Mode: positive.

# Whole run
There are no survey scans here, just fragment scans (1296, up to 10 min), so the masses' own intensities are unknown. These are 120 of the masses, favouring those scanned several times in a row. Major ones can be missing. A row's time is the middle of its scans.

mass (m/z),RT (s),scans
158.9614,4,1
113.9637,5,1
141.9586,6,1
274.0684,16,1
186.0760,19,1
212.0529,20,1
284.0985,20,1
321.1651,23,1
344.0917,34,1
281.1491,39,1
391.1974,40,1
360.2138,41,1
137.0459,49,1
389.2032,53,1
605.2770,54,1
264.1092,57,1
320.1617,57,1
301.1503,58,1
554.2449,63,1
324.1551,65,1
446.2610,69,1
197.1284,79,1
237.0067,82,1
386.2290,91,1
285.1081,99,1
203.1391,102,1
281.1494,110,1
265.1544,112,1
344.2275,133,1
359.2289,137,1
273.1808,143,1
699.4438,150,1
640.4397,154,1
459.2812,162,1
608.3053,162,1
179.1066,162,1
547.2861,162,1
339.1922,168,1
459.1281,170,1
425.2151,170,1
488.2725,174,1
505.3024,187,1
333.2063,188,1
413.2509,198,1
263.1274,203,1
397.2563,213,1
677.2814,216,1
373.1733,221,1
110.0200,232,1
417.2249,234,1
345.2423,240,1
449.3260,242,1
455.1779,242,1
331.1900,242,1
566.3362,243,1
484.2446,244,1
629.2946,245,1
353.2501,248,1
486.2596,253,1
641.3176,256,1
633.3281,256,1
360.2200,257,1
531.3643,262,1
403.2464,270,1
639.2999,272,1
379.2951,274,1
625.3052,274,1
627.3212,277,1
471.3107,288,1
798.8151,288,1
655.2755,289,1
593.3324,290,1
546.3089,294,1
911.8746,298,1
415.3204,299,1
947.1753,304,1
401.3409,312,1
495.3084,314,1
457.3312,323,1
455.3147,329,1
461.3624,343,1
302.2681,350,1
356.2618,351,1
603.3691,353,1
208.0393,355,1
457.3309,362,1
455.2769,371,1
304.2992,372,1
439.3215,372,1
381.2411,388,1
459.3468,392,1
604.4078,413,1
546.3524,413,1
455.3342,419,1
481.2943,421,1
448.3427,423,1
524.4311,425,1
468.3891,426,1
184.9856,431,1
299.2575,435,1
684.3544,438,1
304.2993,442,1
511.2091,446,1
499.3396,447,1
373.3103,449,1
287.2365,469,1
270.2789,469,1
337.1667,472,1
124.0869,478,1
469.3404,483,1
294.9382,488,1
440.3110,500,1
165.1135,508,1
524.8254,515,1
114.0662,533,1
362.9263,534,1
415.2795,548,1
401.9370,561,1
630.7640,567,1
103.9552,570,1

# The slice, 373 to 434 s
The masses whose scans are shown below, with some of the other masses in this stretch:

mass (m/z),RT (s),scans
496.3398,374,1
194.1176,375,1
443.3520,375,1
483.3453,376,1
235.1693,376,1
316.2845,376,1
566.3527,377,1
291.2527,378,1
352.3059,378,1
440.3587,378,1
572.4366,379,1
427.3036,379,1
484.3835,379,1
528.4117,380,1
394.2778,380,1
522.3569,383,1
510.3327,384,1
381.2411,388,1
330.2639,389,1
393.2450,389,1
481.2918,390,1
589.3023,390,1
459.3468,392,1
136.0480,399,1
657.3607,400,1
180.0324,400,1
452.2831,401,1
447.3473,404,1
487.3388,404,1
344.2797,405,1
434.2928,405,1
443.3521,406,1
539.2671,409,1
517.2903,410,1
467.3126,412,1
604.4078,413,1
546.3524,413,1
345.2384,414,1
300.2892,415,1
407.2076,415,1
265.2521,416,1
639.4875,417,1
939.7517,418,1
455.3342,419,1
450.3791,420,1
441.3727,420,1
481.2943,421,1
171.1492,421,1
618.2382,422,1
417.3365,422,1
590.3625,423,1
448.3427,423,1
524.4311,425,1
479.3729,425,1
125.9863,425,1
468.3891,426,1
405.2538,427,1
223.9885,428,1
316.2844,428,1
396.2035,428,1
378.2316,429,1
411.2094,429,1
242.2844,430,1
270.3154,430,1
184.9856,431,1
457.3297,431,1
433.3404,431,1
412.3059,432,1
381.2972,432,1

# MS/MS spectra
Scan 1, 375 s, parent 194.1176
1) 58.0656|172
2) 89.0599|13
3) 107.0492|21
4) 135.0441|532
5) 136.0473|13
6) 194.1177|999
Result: Fragment formulas: 135.0441 C8H7O2+, 58.0656 C3H8N+. [M]+ of C11H16NO2; best candidate, uncertain: (4-carboxyphenyl)methyl-trimethylazanium, C[N+](C)(C)Cc1ccc(C(=O)O)cc1.
Structure candidates for C11H16NO2 [M]+, most likely first:
- (4-carboxyphenyl)methyl-trimethylazanium, C[N+](C)(C)Cc1ccc(C(=O)O)cc1, p=0.58
- (3-carboxyphenyl)methyl-trimethylazanium, C[N+](C)(C)Cc1cccc(C(=O)O)c1, p=0.06
- none of these, p=0.36

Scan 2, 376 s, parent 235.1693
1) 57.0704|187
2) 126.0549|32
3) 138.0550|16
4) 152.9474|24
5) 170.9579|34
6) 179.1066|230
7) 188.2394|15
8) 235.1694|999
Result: Fragment formulas: 179.1066 C11H15O2+, 57.0704 C4H9+. [M+H]+ of C15H22O2; best candidate, uncertain: 3,5-Ditert-butyl-4-hydroxybenzaldehyde, CC(C)(C)c1cc(C=O)cc(C(C)(C)C)c1O.
Structure candidates for C15H22O2 [M+H]+, most likely first:
- 3,5-Ditert-butyl-4-hydroxybenzaldehyde, CC(C)(C)c1cc(C=O)cc(C(C)(C)C)c1O, p=0.69
- 3,5-Di-tert-butylsalicylaldehyde, CC(C)(C)c1cc(C=O)c(O)c(C(C)(C)C)c1, p=0.19
- 3,5-Di-tert-butylbenzoic acid, CC(C)(C)c1cc(C(=O)O)cc(C(C)(C)C)c1, p=0.03
- none of these, p=0.09

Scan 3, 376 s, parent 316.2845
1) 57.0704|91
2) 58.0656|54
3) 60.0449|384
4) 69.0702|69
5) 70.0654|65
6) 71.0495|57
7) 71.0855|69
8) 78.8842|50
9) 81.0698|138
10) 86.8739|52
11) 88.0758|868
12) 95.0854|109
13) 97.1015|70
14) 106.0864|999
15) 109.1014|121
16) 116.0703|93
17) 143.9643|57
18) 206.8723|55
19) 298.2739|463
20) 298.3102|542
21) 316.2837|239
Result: Peaks explained: 298.2739 C18H36NO2+, 106.0864 C4H12NO2+, 88.0758 C4H10NO+, 60.0449 C2H6NO+. C18H38NO3+; most likely C18H37NO3 as [M+H]+. No structure assigned. Likely class: Fatty Acyls.
Structure candidates for C18H37NO3 [M+H]+, most likely first:
- CCCCCCCCCCCCCC(=O)NC(CO)C(C)O (in silico), p=0.19
- none of these, p=0.81

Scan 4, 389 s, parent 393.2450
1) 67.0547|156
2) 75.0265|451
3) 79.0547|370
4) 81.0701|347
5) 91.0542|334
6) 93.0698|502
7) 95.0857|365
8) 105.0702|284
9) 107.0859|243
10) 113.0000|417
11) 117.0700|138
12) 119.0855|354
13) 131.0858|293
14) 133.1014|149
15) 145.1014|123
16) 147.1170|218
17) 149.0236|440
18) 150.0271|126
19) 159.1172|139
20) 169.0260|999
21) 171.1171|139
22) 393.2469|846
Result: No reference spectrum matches. Formula: undetermined. Low-mass fragments fit 119.0855 C9H11+, 95.0857 C7H11+, 93.0698 C7H9+, 81.0701 C6H9+, 79.0547 C6H7+.

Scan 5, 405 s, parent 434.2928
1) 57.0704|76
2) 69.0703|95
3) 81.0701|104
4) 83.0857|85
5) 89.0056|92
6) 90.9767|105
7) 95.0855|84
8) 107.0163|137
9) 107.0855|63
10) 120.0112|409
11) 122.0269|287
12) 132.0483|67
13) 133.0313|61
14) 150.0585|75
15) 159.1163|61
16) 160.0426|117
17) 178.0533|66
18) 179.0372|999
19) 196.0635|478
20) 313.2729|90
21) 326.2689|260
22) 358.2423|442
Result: Assigned ions: 358.2423 C19H36NO3S+, 196.0635 C6H14NO4S+, 179.0372 C6H11O4S+. C22H44NO5S+; most likely C22H43NO5S as [M+H]+. No structure assigned. Likely class: Carboxylic acids and derivatives.
Structure candidates for C22H43NO5S [M+H]+, most likely first:
- CCCCCCCCCCCCCCCC(=O)NC(CSCC(O)CO)C(=O)O, p=0.50
- CCCCCCCCCCCCCCCC(=O)NC(CSC(CO)CO)C(=O)O, p=0.09
- none of these, p=0.41

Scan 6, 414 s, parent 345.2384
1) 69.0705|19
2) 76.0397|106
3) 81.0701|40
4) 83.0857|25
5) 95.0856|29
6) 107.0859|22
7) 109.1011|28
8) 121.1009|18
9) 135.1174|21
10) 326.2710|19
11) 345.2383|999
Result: Peaks explained: 95.0856 C7H11+, 81.0701 C6H9+, 76.0397 C2H6NO2+. Formula only (level 4): C17H32N2O5, [M+H]+.

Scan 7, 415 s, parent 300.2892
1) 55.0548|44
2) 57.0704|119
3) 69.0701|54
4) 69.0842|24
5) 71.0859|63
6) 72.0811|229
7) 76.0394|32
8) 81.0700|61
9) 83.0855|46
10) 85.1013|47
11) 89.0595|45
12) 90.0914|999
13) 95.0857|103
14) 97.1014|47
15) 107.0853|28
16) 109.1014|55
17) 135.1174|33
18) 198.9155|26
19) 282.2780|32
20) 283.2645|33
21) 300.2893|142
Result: Assigned ions: 95.0857 C7H11+, 90.0914 C4H12NO+, 81.0700 C6H9+, 72.0811 C4H10N+, 71.0859 C5H11+, 57.0704 C4H9+. The ion is C18H38NO2+.

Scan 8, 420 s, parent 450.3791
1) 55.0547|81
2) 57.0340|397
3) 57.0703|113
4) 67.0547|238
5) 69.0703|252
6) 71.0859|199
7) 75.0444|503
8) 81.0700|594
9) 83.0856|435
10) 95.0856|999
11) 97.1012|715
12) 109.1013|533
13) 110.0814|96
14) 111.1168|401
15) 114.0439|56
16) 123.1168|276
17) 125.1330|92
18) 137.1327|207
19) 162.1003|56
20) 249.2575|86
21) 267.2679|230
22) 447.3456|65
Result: Fragment formulas: 97.1012 C7H13+, 95.0856 C7H11+. C24H52NO6+; most likely C24H48O6 as [M+NH4]+. No structure assigned. Likely class: Fatty Acyls.

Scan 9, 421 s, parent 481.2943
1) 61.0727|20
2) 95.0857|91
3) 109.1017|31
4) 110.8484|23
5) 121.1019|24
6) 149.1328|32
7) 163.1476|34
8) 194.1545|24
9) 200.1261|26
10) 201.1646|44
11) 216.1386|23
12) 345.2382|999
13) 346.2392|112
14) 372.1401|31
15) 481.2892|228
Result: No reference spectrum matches. Candidate ion formulas, none certain: C22H45N2O7S+, score 0.11. Low-mass fragments fit 95.0857 C7H11+.

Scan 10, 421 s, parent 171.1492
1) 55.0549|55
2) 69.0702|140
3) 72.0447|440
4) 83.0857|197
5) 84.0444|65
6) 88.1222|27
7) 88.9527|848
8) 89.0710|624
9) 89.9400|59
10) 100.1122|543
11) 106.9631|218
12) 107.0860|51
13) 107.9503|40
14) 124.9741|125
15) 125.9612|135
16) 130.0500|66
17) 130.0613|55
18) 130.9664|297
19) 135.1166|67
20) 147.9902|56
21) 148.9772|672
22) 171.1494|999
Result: Fragments: 100.1122 C6H14N+, 89.0710 C3H9N2O+, 84.0444 C4H6NO+, 83.0857 C6H11+, 72.0447 C3H6NO+, 69.0702 C5H9+. C9H19N2O+; most likely C9H18N2O as [M+H]+. No structure assigned.

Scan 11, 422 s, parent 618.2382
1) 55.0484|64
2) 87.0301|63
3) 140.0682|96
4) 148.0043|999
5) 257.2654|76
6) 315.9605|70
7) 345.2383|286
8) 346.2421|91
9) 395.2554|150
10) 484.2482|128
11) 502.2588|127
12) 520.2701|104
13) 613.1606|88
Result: Fragments: 520.2701 C26H43NNaO6S+, 148.0043 C2H7NNaO3S+, 140.0682 C5H11NNaO2+. [M+Na]+ of C26H45NO10S2; a weak lead is 3-Sulfocholyltaurine, CC(CCC(=O)NCCS(=O)(=O)O)C1CCC2C3C(O)CC4CC(OS(=O)(=O)O)CCC4(C)C3CC(O)C12C or something close to it.
Structure candidates for C26H45NO10S2 [M+Na]+, most likely first:
- 3-Sulfocholyltaurine, CC(CCC(=O)NCCS(=O)(=O)O)C1CCC2C3C(O)CC4CC(OS(=O)(=O)O)CCC4(C)C3CC(O)C12C, p=0.13
- CC(CCC(=O)NCCS(=O)(=O)O)C1CCC2C3C(OS(=O)(=O)O)CC4CC(O)CCC4(C)C3CC(O)C12C, p=0.09
- CC(CCC(=O)NCCS(=O)(=O)O)C1CCC2C3C(OS(=O)(=O)O)C(O)C4CC(O)CCC4(C)C3CCC12C, p=0.07
- none of these, p=0.71

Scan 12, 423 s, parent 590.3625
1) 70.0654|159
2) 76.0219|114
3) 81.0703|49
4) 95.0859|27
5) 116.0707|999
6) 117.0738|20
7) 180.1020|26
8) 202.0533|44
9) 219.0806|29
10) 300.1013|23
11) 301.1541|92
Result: Fragment formulas: 116.0707 C5H10NO2+, 76.0219 C2H6NS+, 70.0654 C4H8N+. Best ion formula, uncertain: C32H52N3O5S+.

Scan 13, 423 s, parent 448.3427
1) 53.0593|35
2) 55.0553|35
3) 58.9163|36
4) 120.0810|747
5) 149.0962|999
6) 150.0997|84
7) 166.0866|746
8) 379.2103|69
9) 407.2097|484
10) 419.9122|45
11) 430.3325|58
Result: Fragments: 149.0962 C10H13O+, 120.0810 C8H10N+. The ion is C27H46NO4+. Likely class: Carboxylic acids and derivatives.

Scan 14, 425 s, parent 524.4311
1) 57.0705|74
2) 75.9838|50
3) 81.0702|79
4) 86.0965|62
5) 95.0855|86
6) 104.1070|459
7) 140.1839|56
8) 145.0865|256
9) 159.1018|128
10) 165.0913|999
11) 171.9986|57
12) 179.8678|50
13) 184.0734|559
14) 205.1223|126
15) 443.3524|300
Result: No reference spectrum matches. Formula: undetermined. Low-mass fragments fit 159.1018 C8H15O3+, 145.0865 C7H13O3+, 104.1070 C5H14NO+, 95.0855 C7H11+, 81.0702 C6H9+. Possible markers: 104.1070 (choline).

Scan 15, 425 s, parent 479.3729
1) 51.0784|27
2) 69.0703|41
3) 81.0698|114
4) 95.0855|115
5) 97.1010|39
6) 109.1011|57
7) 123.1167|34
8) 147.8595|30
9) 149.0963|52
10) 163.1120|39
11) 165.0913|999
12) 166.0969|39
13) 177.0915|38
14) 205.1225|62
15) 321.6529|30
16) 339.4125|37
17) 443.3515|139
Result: Assigned product ions: 443.3515 C29H47O3+, 165.0913 C10H13O2+. C29H51O5+; most likely C29H50O5 as [M+H]+. No structure assigned.

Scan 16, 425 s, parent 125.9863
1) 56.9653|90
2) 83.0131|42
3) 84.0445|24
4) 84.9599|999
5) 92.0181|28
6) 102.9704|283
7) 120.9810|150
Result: Probably not a sample metabolite as such: calcium adduct ion, CaC3H4NO2+.

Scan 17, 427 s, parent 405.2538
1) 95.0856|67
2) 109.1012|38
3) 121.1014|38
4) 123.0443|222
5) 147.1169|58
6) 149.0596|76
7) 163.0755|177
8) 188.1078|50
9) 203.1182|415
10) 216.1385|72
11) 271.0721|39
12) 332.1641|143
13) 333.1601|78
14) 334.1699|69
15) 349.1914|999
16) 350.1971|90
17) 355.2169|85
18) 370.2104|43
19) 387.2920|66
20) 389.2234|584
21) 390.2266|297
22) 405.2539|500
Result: Fragment formulas: 389.2234 C25H29N2O2+, 349.1914 C22H25N2O2+, 203.1182 C12H15N2O+. Best ion formula, uncertain: C26H33N2O2+.

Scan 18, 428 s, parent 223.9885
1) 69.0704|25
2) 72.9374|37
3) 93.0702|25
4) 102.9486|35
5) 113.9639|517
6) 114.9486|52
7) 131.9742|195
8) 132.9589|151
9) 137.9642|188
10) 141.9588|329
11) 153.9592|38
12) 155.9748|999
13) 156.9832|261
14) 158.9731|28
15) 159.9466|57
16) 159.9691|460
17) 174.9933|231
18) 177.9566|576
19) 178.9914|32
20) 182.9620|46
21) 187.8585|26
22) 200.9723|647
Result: Likely inorganic or metal-containing ion.

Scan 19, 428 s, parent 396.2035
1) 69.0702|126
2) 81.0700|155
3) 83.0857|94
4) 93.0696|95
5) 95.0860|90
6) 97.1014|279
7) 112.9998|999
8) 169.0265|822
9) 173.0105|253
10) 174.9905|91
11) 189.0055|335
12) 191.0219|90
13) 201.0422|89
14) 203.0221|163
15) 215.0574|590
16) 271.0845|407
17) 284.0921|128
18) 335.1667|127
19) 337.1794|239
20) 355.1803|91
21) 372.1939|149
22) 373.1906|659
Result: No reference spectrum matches. Formula: undetermined. Low-mass fragments fit 97.1014 C7H13+, 93.0696 C7H9+, 83.0857 C6H11+, 81.0700 C6H9+, 69.0702 C5H9+.

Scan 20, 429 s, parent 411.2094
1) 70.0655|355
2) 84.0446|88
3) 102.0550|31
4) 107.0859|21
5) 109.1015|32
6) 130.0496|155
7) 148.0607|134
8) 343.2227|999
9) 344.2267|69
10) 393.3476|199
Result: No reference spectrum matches. Candidate ion formulas, none certain: C18H32N2NaO7+, score 0.13. Low-mass fragments fit 130.0496 C5H8NO3+, 84.0446 C4H6NO+, 70.0655 C4H8N+. Possible markers: 70.0655 (proline immonium).

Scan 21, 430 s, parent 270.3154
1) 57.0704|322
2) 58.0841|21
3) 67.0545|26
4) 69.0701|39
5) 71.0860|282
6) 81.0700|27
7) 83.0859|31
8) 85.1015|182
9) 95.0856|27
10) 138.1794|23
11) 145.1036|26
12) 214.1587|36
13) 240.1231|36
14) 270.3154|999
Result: Assigned ions: 71.0860 C5H11+, 57.0704 C4H9+. The ion is C18H40N+.

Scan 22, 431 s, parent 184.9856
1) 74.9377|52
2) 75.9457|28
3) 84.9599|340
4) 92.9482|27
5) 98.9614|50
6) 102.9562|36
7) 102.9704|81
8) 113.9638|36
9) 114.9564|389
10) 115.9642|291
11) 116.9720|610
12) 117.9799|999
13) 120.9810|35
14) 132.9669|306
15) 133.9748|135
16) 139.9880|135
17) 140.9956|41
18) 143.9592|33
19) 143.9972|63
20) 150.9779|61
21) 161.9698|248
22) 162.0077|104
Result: Likely inorganic or metal-containing ion.

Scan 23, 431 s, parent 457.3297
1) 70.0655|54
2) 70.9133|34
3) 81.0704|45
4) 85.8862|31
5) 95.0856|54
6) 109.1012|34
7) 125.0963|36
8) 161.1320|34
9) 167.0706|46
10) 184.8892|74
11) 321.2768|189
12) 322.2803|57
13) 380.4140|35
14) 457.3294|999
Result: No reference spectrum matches. Formula: undetermined. Low-mass fragments fit 161.1320 C12H17+, 125.0963 C8H13O+, 95.0856 C7H11+, 81.0704 C6H9+, 70.0655 C4H8N+. Possible markers: 70.0655 (proline immonium).

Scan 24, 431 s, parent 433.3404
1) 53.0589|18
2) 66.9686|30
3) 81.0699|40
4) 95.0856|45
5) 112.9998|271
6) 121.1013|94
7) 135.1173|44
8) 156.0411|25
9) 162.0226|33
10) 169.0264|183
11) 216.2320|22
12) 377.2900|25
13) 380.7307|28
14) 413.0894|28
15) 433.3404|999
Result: Best ion formula, uncertain: C26H45N2O3+. This scan alone may not settle the call.

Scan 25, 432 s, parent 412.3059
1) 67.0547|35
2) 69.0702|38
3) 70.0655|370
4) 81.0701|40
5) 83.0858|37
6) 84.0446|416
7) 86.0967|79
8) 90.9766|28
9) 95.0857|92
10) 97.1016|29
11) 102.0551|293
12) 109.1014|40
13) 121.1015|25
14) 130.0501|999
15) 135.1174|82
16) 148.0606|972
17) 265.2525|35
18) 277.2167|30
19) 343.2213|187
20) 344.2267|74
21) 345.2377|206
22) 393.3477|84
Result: Fragments: 148.0606 C5H10NO4+, 130.0501 C5H8NO3+. A weak lead: FA 18:1 amide of glutamic acid, C23H41NO5, [M+H]+.

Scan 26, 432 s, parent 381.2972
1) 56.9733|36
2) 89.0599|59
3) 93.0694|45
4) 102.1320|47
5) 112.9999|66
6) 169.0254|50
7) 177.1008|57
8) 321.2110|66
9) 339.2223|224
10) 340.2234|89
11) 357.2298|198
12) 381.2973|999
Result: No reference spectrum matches. Formula: undetermined. Low-mass fragments fit 93.0694 C7H9+, 89.0599 C4H9O2+. Possible markers: 89.0599 (polyethylene glycol unit).

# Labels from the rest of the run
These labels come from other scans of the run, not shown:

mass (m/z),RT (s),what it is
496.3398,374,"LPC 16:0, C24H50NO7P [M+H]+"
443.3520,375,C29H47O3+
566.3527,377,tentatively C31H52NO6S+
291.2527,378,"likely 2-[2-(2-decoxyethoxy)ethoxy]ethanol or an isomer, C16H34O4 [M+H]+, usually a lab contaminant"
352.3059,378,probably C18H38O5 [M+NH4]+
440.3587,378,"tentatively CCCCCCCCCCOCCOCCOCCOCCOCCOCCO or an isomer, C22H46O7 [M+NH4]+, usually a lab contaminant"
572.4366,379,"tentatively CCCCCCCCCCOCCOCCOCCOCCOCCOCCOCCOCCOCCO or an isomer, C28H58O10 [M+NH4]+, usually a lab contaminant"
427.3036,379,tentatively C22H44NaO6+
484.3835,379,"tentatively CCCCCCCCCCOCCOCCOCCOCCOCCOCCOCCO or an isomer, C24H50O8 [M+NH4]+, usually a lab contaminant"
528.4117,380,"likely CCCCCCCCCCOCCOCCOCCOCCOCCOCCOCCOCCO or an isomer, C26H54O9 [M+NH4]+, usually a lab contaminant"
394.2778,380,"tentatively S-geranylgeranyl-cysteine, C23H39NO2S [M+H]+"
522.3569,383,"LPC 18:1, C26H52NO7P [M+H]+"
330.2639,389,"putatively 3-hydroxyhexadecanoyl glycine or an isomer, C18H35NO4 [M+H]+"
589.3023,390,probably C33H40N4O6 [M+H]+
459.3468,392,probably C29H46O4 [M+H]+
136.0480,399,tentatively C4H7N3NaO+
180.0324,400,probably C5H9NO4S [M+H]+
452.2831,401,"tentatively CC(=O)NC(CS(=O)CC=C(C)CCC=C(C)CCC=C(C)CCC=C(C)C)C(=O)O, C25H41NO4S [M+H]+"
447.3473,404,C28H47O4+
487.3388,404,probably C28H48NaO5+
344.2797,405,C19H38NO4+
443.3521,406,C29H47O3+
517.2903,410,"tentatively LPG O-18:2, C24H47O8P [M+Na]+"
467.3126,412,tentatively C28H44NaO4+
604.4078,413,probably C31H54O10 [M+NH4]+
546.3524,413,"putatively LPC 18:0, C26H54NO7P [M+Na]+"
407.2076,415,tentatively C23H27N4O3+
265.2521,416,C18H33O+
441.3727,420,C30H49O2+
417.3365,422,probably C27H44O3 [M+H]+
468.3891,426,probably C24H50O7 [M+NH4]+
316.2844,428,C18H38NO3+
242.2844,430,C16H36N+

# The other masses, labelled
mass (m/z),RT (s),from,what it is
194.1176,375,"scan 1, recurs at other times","tentatively (4-carboxyphenyl)methyl-trimethylazanium, C11H16NO2 [M]+, usually a lab contaminant (perhaps background, or a peak's tail)"
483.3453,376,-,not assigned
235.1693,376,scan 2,"tentatively 3,5-Ditert-butyl-4-hydroxybenzaldehyde, C15H22O2 [M+H]+, usually a lab contaminant"
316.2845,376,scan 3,probably C18H37NO3 [M+H]+
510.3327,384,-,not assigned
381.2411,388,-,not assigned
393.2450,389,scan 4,not assigned
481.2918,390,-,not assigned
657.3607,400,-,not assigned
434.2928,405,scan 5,probably C22H43NO5S [M+H]+
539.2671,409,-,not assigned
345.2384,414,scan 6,probably C17H32N2O5 [M+H]+
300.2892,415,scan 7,C18H38NO2+
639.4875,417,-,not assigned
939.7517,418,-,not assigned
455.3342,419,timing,probably [M+Na]+ of the molecule that gives 450.3791 (C24H48O6)
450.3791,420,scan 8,probably C24H48O6 [M+NH4]+
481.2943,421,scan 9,not assigned
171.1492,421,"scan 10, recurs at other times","probably C9H18N2O [M+H]+ (perhaps background, or a peak's tail)"
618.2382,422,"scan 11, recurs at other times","tentatively 3-Sulfocholyltaurine or an isomer, C26H45NO10S2 [M+Na]+ (perhaps background, or a peak's tail)"
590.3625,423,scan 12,tentatively C32H52N3O5S+
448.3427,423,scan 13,C27H46NO4+
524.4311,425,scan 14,not assigned
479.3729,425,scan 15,probably C29H50O5 [M+H]+
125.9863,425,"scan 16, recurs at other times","probably a calcium adduct ion (perhaps background, or a peak's tail)"
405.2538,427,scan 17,tentatively C26H33N2O2+
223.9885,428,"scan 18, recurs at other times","probably an inorganic or metal-containing ion (perhaps background, or a peak's tail)"
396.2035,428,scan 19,not assigned
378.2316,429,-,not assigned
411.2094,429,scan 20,not assigned
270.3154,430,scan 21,C18H40N+
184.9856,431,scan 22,probably an inorganic or metal-containing ion
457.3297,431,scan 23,not assigned
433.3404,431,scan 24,tentatively C26H45N2O3+
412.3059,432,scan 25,"tentatively FA 18:1 amide of glutamic acid, C23H41NO5 [M+H]+"
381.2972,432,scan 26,not assigned

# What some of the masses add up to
- At 420 s, 2 masses probably come from one molecule, C24H48O6: 450.3791 [M+NH4]+ and 455.3342 [M+Na]+.